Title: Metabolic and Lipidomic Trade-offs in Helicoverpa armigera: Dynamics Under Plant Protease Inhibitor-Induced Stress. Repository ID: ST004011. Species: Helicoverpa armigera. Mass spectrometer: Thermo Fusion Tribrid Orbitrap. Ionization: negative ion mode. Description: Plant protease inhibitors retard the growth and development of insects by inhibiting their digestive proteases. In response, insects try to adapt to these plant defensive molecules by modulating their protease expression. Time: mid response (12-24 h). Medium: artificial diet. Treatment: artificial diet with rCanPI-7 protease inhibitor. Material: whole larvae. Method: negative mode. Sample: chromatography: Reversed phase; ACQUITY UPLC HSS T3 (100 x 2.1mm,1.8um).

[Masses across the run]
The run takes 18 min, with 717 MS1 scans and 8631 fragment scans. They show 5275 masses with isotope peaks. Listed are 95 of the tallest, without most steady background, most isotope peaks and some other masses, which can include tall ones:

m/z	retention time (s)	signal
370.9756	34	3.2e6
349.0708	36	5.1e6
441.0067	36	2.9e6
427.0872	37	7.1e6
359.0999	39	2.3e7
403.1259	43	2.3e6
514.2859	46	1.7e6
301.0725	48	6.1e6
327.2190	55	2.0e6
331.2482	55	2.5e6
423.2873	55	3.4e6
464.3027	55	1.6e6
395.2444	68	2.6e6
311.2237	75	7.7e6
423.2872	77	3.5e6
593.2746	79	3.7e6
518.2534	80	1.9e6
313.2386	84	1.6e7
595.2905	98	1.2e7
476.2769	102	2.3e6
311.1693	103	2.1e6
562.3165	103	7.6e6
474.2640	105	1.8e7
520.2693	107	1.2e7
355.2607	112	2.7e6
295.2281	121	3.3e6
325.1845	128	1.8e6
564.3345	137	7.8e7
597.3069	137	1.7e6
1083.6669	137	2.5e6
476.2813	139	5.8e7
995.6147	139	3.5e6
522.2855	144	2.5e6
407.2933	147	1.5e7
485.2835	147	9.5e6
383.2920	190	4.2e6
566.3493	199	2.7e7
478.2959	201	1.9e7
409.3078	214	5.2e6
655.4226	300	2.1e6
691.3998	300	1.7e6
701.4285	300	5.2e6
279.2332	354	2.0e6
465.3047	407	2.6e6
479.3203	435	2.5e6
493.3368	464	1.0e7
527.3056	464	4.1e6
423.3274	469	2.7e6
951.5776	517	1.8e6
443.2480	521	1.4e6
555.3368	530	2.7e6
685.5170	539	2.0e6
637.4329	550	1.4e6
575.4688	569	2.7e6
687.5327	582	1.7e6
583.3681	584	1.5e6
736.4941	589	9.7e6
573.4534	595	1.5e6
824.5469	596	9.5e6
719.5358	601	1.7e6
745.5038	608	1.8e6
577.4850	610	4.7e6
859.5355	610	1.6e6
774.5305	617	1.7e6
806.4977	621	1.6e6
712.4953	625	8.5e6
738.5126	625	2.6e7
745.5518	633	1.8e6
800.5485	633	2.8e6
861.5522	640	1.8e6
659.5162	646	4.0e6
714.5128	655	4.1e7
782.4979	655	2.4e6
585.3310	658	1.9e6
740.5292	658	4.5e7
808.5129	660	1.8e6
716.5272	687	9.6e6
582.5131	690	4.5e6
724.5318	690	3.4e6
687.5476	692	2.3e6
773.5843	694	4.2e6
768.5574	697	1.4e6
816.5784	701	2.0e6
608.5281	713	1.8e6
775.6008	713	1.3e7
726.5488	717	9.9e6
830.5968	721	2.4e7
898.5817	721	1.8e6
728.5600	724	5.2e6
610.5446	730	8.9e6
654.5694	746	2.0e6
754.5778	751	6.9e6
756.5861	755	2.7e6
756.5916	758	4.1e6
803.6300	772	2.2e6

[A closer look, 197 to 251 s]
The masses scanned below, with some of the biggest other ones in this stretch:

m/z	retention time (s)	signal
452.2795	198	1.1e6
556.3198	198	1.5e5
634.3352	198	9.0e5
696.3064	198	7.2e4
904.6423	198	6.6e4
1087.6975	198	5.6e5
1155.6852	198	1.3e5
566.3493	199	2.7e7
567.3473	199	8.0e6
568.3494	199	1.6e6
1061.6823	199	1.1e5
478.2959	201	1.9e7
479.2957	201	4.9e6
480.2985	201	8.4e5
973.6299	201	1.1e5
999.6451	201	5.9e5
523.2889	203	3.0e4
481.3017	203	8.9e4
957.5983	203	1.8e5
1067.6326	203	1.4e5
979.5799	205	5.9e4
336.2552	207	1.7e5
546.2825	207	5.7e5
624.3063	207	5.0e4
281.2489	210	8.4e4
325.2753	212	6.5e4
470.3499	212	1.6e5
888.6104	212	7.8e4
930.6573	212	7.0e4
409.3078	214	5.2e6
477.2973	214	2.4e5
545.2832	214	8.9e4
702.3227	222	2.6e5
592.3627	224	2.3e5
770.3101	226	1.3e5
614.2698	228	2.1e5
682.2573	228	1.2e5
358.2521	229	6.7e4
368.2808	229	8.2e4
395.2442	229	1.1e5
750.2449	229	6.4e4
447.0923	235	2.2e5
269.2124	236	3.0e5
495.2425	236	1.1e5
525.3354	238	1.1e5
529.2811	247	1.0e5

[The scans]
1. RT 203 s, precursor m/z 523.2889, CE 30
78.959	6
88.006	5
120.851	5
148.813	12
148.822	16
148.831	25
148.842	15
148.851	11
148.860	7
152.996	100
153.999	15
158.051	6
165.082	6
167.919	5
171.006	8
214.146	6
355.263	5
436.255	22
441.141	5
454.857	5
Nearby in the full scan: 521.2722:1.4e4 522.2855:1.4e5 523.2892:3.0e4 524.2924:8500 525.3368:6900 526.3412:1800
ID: Ion formula C24H45NO9P-; adduct and structure open. What was isolated is the M+1 isotope of that ion.

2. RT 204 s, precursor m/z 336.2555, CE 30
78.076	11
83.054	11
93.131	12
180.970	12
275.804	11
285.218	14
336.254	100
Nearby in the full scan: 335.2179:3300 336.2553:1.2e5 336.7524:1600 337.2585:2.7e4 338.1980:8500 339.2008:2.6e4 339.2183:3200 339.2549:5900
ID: Best ion formula, uncertain: C20H34NO3-. This scan alone may not settle the call.

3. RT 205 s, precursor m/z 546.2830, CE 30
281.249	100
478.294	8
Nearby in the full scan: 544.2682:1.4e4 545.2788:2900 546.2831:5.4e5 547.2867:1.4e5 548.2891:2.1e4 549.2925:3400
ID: A weak lead: LPE 18:1, C23H46NO7P, [M-H+HCOONa]-. Another ion of the same compound would help confirm this. (p = 0.52).
Assigned peaks:
m/z 281.249 C18H33O2-

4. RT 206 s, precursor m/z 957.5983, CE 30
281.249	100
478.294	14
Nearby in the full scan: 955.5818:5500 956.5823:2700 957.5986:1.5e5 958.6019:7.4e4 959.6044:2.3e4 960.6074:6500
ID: Comes out with scan 3, and together they fit one molecule, C23H46NO7P, as [M-H+HCOONa]- there and [2M-H]- here. The ion is then C46H91N2O14P2-.
Assigned peaks:
m/z 281.249 C18H33O2-

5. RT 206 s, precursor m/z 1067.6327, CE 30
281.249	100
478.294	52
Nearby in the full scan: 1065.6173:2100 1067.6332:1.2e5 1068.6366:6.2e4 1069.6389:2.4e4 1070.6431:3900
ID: Best ion formula, uncertain: C60H91O16-. (p = 0.51).
Assigned peaks:
m/z 281.249 C18H33O2-
m/z 478.294 C27H42O7-•

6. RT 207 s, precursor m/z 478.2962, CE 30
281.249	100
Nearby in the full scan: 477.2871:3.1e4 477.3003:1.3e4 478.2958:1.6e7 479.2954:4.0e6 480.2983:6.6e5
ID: Comes out with scan 3, and the two masses fit one molecule, C23H46NO7P, as [M-H+HCOONa]- there and [M-H]- here. A weak lead: LPE 18:1, C23H46NO7P, [M-H]-. (p = 0.56).
Assigned peaks:
m/z 281.249 C18H33O2-

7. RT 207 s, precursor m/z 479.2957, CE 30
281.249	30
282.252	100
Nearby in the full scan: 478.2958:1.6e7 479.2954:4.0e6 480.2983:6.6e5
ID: Ion formula C23H45NO7P-; adduct and structure open. What was isolated is the M+1 isotope of that ion.

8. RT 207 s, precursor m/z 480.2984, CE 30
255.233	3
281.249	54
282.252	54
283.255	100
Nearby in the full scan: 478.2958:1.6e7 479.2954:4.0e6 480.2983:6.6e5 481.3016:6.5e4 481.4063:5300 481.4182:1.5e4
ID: Likely the lipid LPE 18:1 (C23H46NO7P, [M-H]-). What was isolated is the M+2 isotope of that ion. (p = 0.89)

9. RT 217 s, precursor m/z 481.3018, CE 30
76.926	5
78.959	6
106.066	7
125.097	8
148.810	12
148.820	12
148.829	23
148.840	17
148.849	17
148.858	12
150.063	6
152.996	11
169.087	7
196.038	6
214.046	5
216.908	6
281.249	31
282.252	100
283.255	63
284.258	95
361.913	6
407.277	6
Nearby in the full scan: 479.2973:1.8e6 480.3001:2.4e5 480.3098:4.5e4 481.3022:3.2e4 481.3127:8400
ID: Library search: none. Formula: undetermined.

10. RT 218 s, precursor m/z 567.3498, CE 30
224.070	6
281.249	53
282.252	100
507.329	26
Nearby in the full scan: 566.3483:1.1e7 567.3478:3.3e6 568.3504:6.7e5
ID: Ion formula C27H53NO9P-; adduct and structure open. What was isolated is the M+1 isotope of that ion.

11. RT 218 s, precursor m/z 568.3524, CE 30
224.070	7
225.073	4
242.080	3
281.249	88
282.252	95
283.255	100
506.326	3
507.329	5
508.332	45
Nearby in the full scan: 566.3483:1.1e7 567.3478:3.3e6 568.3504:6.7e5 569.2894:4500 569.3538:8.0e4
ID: Best ion formula, uncertain: C27H53NO9P-. What was isolated is the M+2 isotope of that ion. (p = 0.52)

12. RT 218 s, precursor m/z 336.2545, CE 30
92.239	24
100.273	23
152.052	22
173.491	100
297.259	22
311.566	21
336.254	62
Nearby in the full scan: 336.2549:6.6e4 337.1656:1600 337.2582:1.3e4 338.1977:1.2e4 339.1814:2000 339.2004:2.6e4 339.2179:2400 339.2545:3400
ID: Best ion formula, uncertain: C20H34NO3-. This scan alone may not settle the call. Some main peaks are unassigned, so the spectrum may be mixed.

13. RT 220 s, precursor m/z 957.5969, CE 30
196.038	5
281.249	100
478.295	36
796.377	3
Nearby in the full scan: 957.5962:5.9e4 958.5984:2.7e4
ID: This mass peaks at the same time as that of scan 3, and together they fit one molecule, C23H46NO7P, as [M-H+HCOONa]- there and [2M-H]- here. So this ion is probably C46H91N2O14P2-.
Assigned peaks:
m/z 196.038 C5H11NO5P-
m/z 281.249 C18H33O2-

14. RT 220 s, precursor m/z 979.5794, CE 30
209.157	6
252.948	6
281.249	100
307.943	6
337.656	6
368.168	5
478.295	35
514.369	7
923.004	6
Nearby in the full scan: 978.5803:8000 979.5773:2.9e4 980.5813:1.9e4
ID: This mass peaks at the same time as that of scan 3, and together they fit one molecule, C23H46NO7P, as [M-H+HCOONa]- there and [2M+Na-2H]- here. That would make the ion C46H90N2NaO14P2-.
Assigned peaks:
m/z 281.249 C18H33O2-
m/z 307.943 C5H4NNaO11P-

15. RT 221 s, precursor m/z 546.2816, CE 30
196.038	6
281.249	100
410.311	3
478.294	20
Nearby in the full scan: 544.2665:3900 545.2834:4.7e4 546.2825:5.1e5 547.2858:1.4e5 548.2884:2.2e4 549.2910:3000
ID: Likely the lipid LPE 18:1 (C23H46NO7P, [M-H+HCOONa]-). Another ion of the same compound would help confirm this. (p = 0.76).
Assigned peaks:
m/z 281.249 C18H33O2-

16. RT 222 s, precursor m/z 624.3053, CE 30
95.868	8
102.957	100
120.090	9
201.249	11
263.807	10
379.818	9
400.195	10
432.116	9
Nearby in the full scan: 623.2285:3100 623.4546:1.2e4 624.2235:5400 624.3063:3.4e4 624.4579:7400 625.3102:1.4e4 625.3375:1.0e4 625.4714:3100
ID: Best ion formula, uncertain: C27H53ClNNaO9P-. Another ion of the same compound would help confirm this. (p = 0.50).
Assigned peaks:
m/z 432.116 C13H29ClNNaO9P-

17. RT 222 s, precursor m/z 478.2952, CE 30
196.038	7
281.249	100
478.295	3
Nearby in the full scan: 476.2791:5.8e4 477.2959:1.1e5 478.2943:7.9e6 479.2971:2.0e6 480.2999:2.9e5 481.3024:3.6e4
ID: Comes out with scan 15, and together they fit one molecule, C23H46NO7P, as [M-H+HCOONa]- there and [M-H]- here. A weak lead: LPE 18:1, C23H46NO7P, [M-H]-. (p = 0.56).
Assigned peaks:
m/z 196.038 C5H11NO5P-
m/z 281.249 C18H33O2-
m/z 478.295 precursor

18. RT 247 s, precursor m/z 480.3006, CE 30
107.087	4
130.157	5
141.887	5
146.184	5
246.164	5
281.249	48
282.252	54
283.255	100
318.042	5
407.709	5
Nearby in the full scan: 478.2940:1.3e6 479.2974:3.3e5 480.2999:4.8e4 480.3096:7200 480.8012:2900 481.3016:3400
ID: Likely the lipid LPE 18:1 (C23H46NO7P, [M-H]-). What was isolated is the M+2 isotope of that ion. (p = 0.88)

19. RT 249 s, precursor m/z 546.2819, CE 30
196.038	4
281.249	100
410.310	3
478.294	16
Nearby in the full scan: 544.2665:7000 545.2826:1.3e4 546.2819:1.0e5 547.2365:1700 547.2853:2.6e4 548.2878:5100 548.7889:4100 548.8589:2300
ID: Likely the lipid LPE 18:1 (C23H46NO7P, [M-H+HCOONa]-). Another ion of the same compound would help confirm this. (p = 0.79).
Assigned peaks:
m/z 281.249 C18H33O2-

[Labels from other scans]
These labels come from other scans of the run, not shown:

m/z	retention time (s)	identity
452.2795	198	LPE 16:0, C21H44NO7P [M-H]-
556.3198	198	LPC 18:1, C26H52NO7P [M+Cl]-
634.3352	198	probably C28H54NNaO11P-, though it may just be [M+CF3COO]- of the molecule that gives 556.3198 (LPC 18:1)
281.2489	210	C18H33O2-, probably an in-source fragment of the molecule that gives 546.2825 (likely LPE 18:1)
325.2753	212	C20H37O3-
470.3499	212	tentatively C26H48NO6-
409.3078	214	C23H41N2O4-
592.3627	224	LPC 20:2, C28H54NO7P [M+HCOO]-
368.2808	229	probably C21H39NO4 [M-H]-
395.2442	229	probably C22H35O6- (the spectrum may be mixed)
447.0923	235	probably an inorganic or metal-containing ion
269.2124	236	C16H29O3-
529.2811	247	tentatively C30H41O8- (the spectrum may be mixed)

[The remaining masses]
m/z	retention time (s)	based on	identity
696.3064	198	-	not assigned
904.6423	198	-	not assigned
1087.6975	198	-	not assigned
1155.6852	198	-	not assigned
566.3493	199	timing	probably [M+HCOO]- of the molecule that gives 556.3198 (LPC 18:1)
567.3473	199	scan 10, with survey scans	probably an isotope peak of 566.3493
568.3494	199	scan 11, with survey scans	probably an isotope peak of 566.3493
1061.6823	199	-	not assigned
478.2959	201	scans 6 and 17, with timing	probably [M-H]- of the molecule that gives 546.2825 (likely LPE 18:1)
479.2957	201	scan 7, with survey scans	probably an isotope peak of 478.2959
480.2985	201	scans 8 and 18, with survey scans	probably an isotope peak of 478.2959
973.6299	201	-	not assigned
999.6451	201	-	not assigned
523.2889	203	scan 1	perhaps an isotope peak of C24H45NO9P-
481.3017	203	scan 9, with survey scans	probably an isotope peak of 478.2959
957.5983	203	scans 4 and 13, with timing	probably [2M-H]- of the molecule that gives 546.2825 (likely LPE 18:1)
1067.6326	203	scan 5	tentatively C60H91O16-
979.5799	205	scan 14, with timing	probably [2M+Na-2H]- of the molecule that gives 546.2825 (likely LPE 18:1)
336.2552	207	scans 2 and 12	tentatively C20H34NO3-
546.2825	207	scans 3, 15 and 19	likely LPE 18:1, C23H46NO7P [M-H+HCOONa]-
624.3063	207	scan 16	tentatively C27H53ClNNaO9P-
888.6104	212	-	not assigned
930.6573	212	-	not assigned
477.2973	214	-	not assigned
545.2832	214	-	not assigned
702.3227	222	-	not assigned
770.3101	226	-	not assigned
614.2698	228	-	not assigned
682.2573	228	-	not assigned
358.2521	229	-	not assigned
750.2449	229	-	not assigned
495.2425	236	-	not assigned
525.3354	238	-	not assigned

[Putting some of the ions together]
- At 198 s, 2 masses probably come from one molecule, LPC 18:1 (C26H52NO7P): 556.3198 [M+Cl]- and 566.3493 [M+HCOO]-.
- At 207 s, 5 masses probably come from one molecule, likely LPE 18:1 (C23H46NO7P): 546.2825 [M-H+HCOONa]-, 478.2959 [M-H]-, 957.5983 [2M-H]-, 979.5799 [2M+Na-2H]- and 281.2489 fragment.